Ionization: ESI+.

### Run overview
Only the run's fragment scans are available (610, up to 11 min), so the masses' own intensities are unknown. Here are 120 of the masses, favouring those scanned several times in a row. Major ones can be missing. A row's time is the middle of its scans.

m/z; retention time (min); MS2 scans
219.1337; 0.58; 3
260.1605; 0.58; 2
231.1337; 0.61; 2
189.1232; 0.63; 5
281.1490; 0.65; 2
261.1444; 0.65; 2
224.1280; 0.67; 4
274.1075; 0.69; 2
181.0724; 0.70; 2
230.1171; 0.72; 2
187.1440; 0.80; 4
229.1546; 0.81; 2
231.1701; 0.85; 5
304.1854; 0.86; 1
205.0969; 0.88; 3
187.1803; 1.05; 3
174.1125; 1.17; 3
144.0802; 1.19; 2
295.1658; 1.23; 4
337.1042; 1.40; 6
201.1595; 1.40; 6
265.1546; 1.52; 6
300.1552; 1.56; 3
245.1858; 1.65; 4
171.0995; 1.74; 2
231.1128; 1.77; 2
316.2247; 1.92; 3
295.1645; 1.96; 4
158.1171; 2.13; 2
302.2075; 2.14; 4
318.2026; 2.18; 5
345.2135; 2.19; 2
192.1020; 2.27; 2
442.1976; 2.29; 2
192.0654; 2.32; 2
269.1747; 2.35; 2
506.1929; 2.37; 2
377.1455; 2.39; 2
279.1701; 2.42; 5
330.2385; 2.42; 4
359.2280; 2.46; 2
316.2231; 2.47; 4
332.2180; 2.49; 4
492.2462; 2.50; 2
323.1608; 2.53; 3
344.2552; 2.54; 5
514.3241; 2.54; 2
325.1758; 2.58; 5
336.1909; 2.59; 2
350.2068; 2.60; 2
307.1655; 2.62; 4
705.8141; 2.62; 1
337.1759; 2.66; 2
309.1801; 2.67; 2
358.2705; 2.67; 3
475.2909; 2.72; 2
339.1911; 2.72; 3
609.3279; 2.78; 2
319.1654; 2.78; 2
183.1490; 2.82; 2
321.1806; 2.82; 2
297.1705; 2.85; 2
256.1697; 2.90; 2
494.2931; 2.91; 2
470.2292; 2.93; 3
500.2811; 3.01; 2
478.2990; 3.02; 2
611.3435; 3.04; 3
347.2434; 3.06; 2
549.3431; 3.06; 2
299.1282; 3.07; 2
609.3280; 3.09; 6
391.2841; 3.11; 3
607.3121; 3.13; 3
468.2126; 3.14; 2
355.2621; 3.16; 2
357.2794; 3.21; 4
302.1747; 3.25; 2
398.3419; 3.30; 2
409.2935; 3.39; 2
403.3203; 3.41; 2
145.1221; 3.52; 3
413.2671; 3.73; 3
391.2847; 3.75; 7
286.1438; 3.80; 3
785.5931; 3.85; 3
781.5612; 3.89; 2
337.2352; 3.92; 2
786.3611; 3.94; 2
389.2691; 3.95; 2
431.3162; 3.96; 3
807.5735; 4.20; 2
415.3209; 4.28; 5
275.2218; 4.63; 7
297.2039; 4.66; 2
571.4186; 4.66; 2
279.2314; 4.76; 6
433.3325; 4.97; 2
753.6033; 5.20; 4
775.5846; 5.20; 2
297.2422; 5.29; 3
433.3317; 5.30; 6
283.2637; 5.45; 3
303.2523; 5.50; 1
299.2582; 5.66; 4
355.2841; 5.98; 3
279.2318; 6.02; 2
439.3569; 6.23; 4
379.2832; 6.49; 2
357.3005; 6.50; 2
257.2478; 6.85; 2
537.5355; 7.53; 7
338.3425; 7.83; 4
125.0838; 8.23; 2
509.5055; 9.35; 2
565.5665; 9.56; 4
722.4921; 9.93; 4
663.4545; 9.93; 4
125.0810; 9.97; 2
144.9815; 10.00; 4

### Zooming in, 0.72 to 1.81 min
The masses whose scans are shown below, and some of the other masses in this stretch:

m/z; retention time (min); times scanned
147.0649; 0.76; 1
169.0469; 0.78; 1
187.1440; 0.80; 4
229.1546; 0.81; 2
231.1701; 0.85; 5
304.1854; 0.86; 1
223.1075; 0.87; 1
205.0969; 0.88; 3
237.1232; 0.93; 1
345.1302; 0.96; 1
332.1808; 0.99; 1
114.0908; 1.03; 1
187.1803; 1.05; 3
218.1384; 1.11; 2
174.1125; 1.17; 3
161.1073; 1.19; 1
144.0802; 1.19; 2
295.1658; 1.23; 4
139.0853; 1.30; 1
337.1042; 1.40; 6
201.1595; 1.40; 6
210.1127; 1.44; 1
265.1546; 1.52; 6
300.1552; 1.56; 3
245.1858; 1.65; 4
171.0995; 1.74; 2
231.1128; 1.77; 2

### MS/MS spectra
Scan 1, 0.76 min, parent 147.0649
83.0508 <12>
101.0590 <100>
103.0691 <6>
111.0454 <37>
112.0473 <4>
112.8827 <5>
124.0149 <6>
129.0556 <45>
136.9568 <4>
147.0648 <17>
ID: Composition C6H11O4+; not identified further. Another ion of the same compound would help confirm this.
Fragment ions: 101.0590: C5H9O2+ loss of CH2O2 | 147.0648: C6H11O4+ (precursor)

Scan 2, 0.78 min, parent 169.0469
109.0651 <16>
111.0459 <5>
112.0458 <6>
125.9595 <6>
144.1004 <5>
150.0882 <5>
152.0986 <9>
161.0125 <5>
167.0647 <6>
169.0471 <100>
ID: Composition C6H10NaO4+; not identified further. Another ion of the same compound would help confirm this.

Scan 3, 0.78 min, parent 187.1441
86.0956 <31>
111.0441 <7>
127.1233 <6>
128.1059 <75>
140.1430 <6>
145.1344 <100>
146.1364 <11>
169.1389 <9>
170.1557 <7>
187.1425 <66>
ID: [M+H]+ of C9H18N2O2: N-(5-acetamidopentyl)acetamide, CC(=O)NCCCCCNC(C)=O. Likely class: Carboxylic acids and derivatives.
Fragment ions: 86.0956: C5H12N+ loss of C4H7NO2 | 127.1233: C7H15N2+ loss of C2H4O2 | 128.1059: C7H14NO+ (piece *CCCCCNC(C)=O) | 145.1344: C7H17N2O+ loss of C2H2O | 187.1425: C9H19N2O2+ (precursor)
Ranked candidates for C9H18N2O2 [M+H]+: 96% N-(5-acetamidopentyl)acetamide, CC(=O)NCCCCCNC(C)=O | 4% none of these

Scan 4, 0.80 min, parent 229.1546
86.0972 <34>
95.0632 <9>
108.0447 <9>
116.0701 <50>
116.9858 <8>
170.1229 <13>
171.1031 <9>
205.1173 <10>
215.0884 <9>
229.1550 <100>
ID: Composition C11H21N2O3+; not identified further. This scan alone may not settle the call.

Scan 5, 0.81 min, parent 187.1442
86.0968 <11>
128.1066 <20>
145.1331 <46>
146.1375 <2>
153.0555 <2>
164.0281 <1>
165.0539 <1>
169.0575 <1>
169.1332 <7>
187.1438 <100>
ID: [M+H]+ of C9H18N2O2: N-(5-acetamidopentyl)acetamide, CC(=O)NCCCCCNC(C)=O. Likely class: Carboxylic acids and derivatives.
Fragment ions: 86.0968: C5H12N+ loss of C4H7NO2 | 128.1066: C7H14NO+ (piece *CCCCCNC(C)=O) | 145.1331: C7H17N2O+ loss of C2H2O | 169.1332: C9H17N2O+ loss of H2O | 187.1438: C9H19N2O2+ (precursor)
Ranked candidates for C9H18N2O2 [M+H]+: 97% N-(5-acetamidopentyl)acetamide, CC(=O)NCCCCCNC(C)=O | 3% none of these

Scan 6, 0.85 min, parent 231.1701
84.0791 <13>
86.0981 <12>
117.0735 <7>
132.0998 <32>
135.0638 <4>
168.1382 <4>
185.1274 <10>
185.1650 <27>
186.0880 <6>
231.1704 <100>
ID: Likely formula C11H22N2O3 ([M+H]+, ion C11H23N2O3+).

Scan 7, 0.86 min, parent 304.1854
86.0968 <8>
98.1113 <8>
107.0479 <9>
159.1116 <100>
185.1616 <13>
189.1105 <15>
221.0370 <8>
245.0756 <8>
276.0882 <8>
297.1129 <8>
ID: Small ions: 86.0968 C5H12N+.

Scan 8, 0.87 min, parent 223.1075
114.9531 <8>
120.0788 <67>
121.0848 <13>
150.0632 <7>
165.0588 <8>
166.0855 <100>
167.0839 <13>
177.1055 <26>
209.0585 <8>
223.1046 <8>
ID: [M+H]+ of C11H14N2O3; a weak lead is Glycyl-phenylalanine, NCC(=O)NC(Cc1ccccc1)C(=O)O or something close to it. This scan alone may not settle the call.
Fragment ions: 166.0855: C9H12NO2+ loss of C2H3NO

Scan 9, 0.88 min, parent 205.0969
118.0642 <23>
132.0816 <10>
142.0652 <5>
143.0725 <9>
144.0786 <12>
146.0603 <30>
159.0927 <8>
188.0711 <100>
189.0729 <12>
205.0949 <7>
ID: Neutral formula C11H12N2O2 ([M+H]+); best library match Tryptophan, SMILES C(c1c[nH]c2ccccc12)C(N)C(=O)O.
Fragment ions: 118.0642: C8H8N+ (piece *c1c[nH]c2ccccc12) | 132.0816: C9H10N+ (piece *Cc1c[nH]c2ccccc12) | 142.0652: C10H8N+ loss of CH5NO2 | 146.0603: C9H8NO+ loss of C2H5NO | 188.0711: C11H10NO2+ loss of NH3 | 205.0949: C11H13N2O2+ (precursor)

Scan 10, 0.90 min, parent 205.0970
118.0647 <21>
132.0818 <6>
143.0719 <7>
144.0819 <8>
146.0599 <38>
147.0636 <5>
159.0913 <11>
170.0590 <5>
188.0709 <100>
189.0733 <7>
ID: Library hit: Tryptophan; C11H12N2O2; [M+H]+; NC(Cc1c[nH]c2ccccc12)C(=O)O. Could also be O=C(O)CNCc1c[nH]c2ccccc12. Belongs to Organoheterocyclic compounds / Indoles and derivatives.
Fragment ions: 118.0647: C8H8N+ loss of C3H5NO2 | 146.0599: C9H8NO+ loss of C2H5NO | 159.0913: C10H11N2+ loss of CH2O2 | 170.0590: C11H8NO+ loss of H2O + NH3 | 188.0709: C11H10NO2+ loss of NH3

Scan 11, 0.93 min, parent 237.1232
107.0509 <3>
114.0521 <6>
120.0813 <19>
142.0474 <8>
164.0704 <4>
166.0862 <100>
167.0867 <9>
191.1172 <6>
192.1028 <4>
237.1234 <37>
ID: Likely formula C12H16N2O3 ([M+H]+, ion C12H17N2O3+). Likely class: Carboxylic acids and derivatives.
Fragment ions: 120.0813: C8H10N+ loss of C4H7NO3 | 166.0862: C9H12NO2+ loss of C3H5NO | 191.1172: C11H15N2O+ loss of CH2O2 | 237.1234: C12H17N2O3+ (precursor)
Ranked candidates for C12H16N2O3 [M+H]+: 28% Ala-phe, CC(N)C(=O)NC(Cc1ccccc1)C(=O)O | 72% none of these

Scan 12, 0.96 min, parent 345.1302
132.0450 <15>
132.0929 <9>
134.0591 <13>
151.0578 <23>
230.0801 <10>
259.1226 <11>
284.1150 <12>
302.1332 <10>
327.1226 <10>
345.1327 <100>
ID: Not annotated.

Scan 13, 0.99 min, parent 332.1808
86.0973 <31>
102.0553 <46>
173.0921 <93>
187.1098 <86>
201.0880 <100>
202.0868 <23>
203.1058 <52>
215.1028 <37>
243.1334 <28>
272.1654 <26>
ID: Tentative composition C14H26N3O6+. The call may need more than this one scan.
Fragment ions: 86.0973: C5H12N+ | 102.0553: C4H8NO2+ | 173.0921: C7H13N2O3+ loss of C7H13NO3 | 187.1098: C11H13N3+• | 201.0880: C8H13N2O4+ loss of C6H13NO2 | 202.0868: C12H12NO2+ | 203.1058: C13H15O2+ | 215.1028: C9H15N2O4+ loss of C5H11NO2 | 243.1334: C11H19N2O4+ loss of C3H7NO2

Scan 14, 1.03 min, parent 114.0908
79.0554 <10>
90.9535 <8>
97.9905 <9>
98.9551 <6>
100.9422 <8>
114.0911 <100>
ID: Tentative composition C6H12NO+. This scan alone may not settle the call.

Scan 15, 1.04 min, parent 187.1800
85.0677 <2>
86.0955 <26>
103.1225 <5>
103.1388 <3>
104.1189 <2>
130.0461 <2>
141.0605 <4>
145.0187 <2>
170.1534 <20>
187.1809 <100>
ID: Likely formula C10H22N2O ([M+H]+, ion C10H23N2O+). This scan alone may not settle the call.
Fragment ions: 86.0955: C5H12N+ loss of C5H11NO | 103.1225: C5H15N2+ loss of C5H8O | 170.1534: C10H20NO+ loss of NH3 | 187.1809: C10H23N2O+ (precursor)

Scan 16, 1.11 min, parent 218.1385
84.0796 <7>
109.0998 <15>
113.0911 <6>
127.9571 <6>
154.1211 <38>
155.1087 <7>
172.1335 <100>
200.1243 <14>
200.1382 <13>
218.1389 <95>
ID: Composition C10H20NO4+; not identified further. Likely class: Carboxylic acids and derivatives.
Fragment ions: 84.0796: C5H10N+ loss of C5H10O4 | 172.1335: C9H18NO2+ loss of CH2O2 | 218.1389: C10H20NO4+ (precursor)

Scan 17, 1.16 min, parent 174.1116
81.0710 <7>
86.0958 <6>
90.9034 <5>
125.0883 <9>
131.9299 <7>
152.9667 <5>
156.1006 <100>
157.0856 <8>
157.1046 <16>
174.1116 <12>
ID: Likely formula C8H15NO3 ([M+H]+, ion C8H16NO3+).
Fragment ions: 86.0958: C5H12N+ loss of C3H4O3 | 156.1006: C8H14NO2+ loss of H2O | 157.0856: C8H13O3+ loss of NH3 | 174.1116: C8H16NO3+ (precursor)
Ranked candidates for C8H15NO3 [M+H]+: 30% swainsonine, OC1CN2CCCC(O)C2C1O | 70% none of these

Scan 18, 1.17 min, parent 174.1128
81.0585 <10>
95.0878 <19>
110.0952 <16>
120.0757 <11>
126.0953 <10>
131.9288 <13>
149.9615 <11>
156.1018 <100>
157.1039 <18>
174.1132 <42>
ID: [M+H]+ of C8H15NO3; a weak lead is swainsonine, OC1CN2CCCC(O)C2C1O or something close to it.
Fragment ions: 110.0952: C7H12N+ loss of CH2O2 + H2O | 156.1018: C8H14NO2+ loss of H2O | 174.1132: C8H16NO3+ (precursor)
Ranked candidates for C8H15NO3 [M+H]+: 33% swainsonine, OC1CN2CCCC(O)C2C1O | 8% 1-(hydroxymethyl)-2,3,5,6,7,8-hexahydropyrrolizine-1,2-diol, OCC1(O)C(O)CN2CCCC21 | 59% none of these

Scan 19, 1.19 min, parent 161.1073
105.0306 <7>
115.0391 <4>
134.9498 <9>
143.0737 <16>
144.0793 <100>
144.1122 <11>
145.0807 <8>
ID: Tentative composition C10H13N2+. Another ion of the same compound would help confirm this.

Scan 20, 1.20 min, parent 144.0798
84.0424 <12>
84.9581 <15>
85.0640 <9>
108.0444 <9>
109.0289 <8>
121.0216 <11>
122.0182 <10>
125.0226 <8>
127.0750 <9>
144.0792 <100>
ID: Composition C10H10N+; not identified further. This scan alone may not settle the call.

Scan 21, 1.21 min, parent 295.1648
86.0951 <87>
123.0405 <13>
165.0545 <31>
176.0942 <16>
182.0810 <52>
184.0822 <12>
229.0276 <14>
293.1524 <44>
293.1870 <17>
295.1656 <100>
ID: Likely formula C15H22N2O4 ([M+H]+, ion C15H23N2O4+).

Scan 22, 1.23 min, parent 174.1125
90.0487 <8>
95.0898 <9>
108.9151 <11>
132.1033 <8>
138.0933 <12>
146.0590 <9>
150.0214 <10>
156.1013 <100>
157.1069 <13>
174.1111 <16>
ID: Likely formula C8H15NO3 ([M+H]+, ion C8H16NO3+).
Fragment ions: 156.1013: C8H14NO2+ loss of H2O | 174.1111: C8H16NO3+ (precursor)
Ranked candidates for C8H15NO3 [M+H]+: 33% swainsonine, OC1CN2CCCC(O)C2C1O | 7% 1-(hydroxymethyl)-2,3,5,6,7,8-hexahydropyrrolizine-1,2-diol, OCC1(O)C(O)CN2CCCC21 | 5% 1,2,3,5,6,7,8,8a-octahydroindolizine-1,6,7-triol, OC1CC2C(O)CCN2CC1O | 55% none of these

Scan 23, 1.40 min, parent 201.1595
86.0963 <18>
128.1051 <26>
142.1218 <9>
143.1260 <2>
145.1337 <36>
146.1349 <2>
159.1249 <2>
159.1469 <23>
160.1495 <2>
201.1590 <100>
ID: Likely formula C10H20N2O2 ([M+H]+, ion C10H21N2O2+). This scan alone may not settle the call.
Fragment ions: 86.0963: C5H12N+ loss of C5H9NO2 | 142.1218: C8H16NO+ loss of C2H5NO | 145.1337: C7H17N2O+ loss of C3H4O | 201.1590: C10H21N2O2+ (precursor)
Ranked candidates for C10H20N2O2 [M+H]+: 10% CCC(=O)NCCCCCNC(C)=O (in silico) | 90% none of these

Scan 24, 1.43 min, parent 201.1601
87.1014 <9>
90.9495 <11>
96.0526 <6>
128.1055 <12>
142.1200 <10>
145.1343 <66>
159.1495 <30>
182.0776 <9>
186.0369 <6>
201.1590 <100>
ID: Likely formula C10H20N2O2 ([M+H]+, ion C10H21N2O2+).
Fragment ions: 145.1343: C7H17N2O+ loss of C3H4O | 159.1495: C8H19N2O+ loss of C2H2O | 201.1590: C10H21N2O2+ (precursor)
Ranked candidates for C10H20N2O2 [M+H]+: 18% CCC(=O)NCCCCCNC(C)=O (in silico) | 6% N-[4-(propanoylamino)butyl]propanamide, CCC(=O)NCCCCNC(=O)CC | 76% none of these

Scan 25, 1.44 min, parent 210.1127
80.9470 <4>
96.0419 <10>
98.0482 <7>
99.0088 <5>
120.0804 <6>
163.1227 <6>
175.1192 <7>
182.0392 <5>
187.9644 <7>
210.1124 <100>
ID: Tentative composition C11H16NO3+. This scan alone may not settle the call.

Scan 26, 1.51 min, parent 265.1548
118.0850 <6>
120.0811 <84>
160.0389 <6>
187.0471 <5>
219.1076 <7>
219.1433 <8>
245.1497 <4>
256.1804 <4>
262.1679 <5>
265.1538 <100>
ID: Likely formula C14H20N2O3 ([M+H]+, ion C14H21N2O3+). Likely class: Carboxylic acids and derivatives.
Fragment ions: 118.0850: C5H12NO2+ loss of C9H9NO | 120.0811: C8H10N+ loss of C6H11NO3 | 265.1538: C14H21N2O3+ (precursor)

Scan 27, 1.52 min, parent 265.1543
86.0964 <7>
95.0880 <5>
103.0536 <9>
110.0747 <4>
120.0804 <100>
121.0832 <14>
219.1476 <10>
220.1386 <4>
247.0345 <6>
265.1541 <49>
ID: Likely Phenylalanylvaline, CC(C)C(NC(=O)C(N)Cc1ccccc1)C(=O)O or a close isomer (C14H20N2O3, [M+H]+). Likely class: Carboxylic acids and derivatives. This scan alone may not settle the call.
Fragment ions: 86.0964: C5H12N+ loss of C9H9NO3 | 103.0536: C8H7+ loss of C6H14N2O3 | 120.0804: C8H10N+ loss of C6H11NO3 | 219.1476: C13H19N2O+ loss of CH2O2 | 265.1541: C14H21N2O3+ (precursor)

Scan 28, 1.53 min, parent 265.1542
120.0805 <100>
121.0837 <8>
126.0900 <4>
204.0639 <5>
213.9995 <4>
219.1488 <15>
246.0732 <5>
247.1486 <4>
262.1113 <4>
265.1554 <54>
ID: Likely formula C14H20N2O3 ([M+H]+, ion C14H21N2O3+). This scan alone may not settle the call.
Fragment ions: 120.0805: C8H10N+ loss of C6H11NO3 | 219.1488: C13H19N2O+ loss of CH2O2 | 265.1554: C14H21N2O3+ (precursor)
Ranked candidates for C14H20N2O3 [M+H]+: 15% Phenylalanylvaline, CC(C)C(NC(=O)C(N)Cc1ccccc1)C(=O)O | 85% none of these

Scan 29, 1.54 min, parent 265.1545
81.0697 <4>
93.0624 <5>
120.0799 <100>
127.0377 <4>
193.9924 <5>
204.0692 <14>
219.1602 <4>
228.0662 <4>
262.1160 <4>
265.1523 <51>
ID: Likely formula C14H20N2O3 ([M+H]+, ion C14H21N2O3+). Likely class: Carboxylic acids and derivatives.
Fragment ions: 81.0697: C6H9+ loss of C8H12N2O3 | 120.0799: C8H10N+ loss of C6H11NO3 | 127.0377: C6H7O3+ loss of C8H14N2 | 265.1523: C14H21N2O3+ (precursor)

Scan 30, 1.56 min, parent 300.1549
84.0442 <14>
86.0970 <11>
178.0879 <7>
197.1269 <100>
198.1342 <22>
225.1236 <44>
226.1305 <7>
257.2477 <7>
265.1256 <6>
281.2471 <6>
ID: Tentative composition C13H22N3O5+.
Fragment ions: 84.0442: C4H6NO+ | 86.0970: C5H12N+ | 197.1269: C10H17N2O2+ loss of C3H5NO3 | 225.1236: C11H17N2O3+ loss of C2H5NO2

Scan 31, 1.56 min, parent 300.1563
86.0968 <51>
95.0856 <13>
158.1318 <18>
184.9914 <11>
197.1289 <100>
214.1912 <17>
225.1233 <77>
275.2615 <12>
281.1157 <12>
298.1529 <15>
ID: Tentative composition C13H22N3O5+.
Fragment ions: 86.0968: C5H12N+ | 95.0856: C7H11+ | 197.1289: C10H17N2O2+ loss of C3H5NO3 | 225.1233: C11H17N2O3+ loss of C2H5NO2

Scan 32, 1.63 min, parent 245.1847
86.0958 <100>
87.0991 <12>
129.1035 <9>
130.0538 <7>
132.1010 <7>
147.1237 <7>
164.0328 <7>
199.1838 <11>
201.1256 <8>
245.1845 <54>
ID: Likely formula C12H24N2O3 ([M+H]+, ion C12H25N2O3+). Likely class: Carboxylic acids and derivatives. This scan alone may not settle the call.
Fragment ions: 86.0958: C5H12N+ loss of C7H13NO3 | 132.1010: C6H14NO2+ loss of C6H11NO | 245.1845: C12H25N2O3+ (precursor)
Ranked candidates for C12H24N2O3 [M+H]+: 15% Leucylleucine, CC(C)CC(N)C(=O)NC(CC(C)C)C(=O)O | 6% H-Leu-Ile-OH, CCC(C)C(NC(=O)C(N)CC(C)C)C(=O)O | 79% none of these

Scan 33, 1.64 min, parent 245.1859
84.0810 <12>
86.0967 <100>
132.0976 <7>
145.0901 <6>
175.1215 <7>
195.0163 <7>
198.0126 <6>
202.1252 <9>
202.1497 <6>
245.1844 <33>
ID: Likely formula C12H24N2O3 ([M+H]+, ion C12H25N2O3+). Likely class: Carboxylic acids and derivatives.
Fragment ions: 84.0810: C5H10N+ loss of C7H15NO3 | 86.0967: C5H12N+ loss of C7H13NO3 | 175.1215: C11H15N2+ | 245.1844: C12H25N2O3+ (precursor)
Ranked candidates for C12H24N2O3 [M+H]+: 17% Leucylleucine, CC(C)CC(N)C(=O)NC(CC(C)C)C(=O)O | 12% H-Leu-Ile-OH, CCC(C)C(NC(=O)C(N)CC(C)C)C(=O)O | 7% H-Ile-Leu-OH, CCC(C)C(N)C(=O)NC(CC(C)C)C(=O)O | 64% none of these

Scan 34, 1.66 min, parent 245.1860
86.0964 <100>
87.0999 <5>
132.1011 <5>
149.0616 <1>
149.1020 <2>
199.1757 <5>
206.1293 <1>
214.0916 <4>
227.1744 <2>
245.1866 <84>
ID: Likely formula C12H24N2O3 ([M+H]+, ion C12H25N2O3+). This scan alone may not settle the call.
Fragment ions: 86.0964: C5H12N+ loss of C7H13NO3 | 132.1011: C6H14NO2+ loss of C6H11NO | 245.1866: C12H25N2O3+ (precursor)
Ranked candidates for C12H24N2O3 [M+H]+: 20% Leucylleucine, CC(C)CC(N)C(=O)NC(CC(C)C)C(=O)O | 5% H-Leu-Ile-OH, CCC(C)C(NC(=O)C(N)CC(C)C)C(=O)O | 4% H-Ile-Leu-OH, CCC(C)C(N)C(=O)NC(CC(C)C)C(=O)O | 71% none of these

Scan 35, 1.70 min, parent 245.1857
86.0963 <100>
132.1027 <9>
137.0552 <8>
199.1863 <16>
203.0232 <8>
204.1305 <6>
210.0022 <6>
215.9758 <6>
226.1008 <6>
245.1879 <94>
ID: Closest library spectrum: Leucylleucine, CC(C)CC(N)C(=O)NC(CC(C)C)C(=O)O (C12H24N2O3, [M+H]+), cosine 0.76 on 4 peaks; too weak to name it. Small ions: 132.1027 C6H14NO2+, 86.0963 C5H12N+. Often a marker: 86.0963 (leucine or isoleucine immonium); isomers are possible.

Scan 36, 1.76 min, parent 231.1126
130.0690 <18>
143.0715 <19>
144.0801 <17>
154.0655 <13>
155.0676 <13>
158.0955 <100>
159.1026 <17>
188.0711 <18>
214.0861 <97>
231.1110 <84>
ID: Likely formula C13H14N2O2 ([M+H]+, ion C13H15N2O2+).
Fragment ions: 144.0801: C10H10N+ loss of C3H5NO2 | 154.0655: C11H8N+ loss of C2H7NO2 | 158.0955: C11H12N+ loss of C2H3NO2 | 188.0711: C11H10NO2+ loss of C2H5N | 214.0861: C13H12NO2+ loss of NH3 | 231.1110: C13H15N2O2+ (precursor)
Ranked candidates for C13H14N2O2 [M+H]+: 14% Tetrahydroharman-3-carboxylic acid, CC1NC(C(=O)O)Cc2c1[nH]c1ccccc21 | 86% none of these

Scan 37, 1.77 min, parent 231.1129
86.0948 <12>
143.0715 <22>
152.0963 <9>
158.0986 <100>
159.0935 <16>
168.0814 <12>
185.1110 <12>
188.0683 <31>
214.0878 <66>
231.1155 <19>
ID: Composition C13H15N2O2+; not identified further. This scan alone may not settle the call. Much of the strong signal is not assigned to this ion.

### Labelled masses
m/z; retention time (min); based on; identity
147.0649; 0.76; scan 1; probably C6H11O4+
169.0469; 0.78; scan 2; probably C6H10NaO4+
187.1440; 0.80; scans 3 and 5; N-(5-acetamidopentyl)acetamide, C9H18N2O2 [M+H]+
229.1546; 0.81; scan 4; probably C11H21N2O3+
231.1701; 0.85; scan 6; probably C11H22N2O3 [M+H]+
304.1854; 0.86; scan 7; unknown
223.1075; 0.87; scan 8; tentatively Glycyl-phenylalanine or an isomer, C11H14N2O3 [M+H]+
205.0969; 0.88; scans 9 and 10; putatively Tryptophan, C11H12N2O2 [M+H]+
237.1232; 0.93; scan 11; probably C12H16N2O3 [M+H]+
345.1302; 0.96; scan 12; unknown
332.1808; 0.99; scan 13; tentatively C14H26N3O6+
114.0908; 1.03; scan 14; tentatively C6H12NO+
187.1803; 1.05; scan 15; probably C10H22N2O [M+H]+
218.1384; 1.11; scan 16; C10H20NO4+
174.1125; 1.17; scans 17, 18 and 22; tentatively swainsonine or an isomer, C8H15NO3 [M+H]+
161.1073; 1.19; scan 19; tentatively C10H13N2+
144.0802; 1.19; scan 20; probably C10H10N+
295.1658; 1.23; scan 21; probably C15H22N2O4 [M+H]+
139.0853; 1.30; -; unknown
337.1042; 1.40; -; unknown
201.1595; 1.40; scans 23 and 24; probably C10H20N2O2 [M+H]+
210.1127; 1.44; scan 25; tentatively C11H16NO3+
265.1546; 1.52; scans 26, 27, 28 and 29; likely Phenylalanylvaline or an isomer, C14H20N2O3 [M+H]+
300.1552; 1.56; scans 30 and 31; tentatively C13H22N3O5+
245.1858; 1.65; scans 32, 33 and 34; probably C12H24N2O3 [M+H]+
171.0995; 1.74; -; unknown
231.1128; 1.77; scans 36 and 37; probably C13H14N2O2 [M+H]+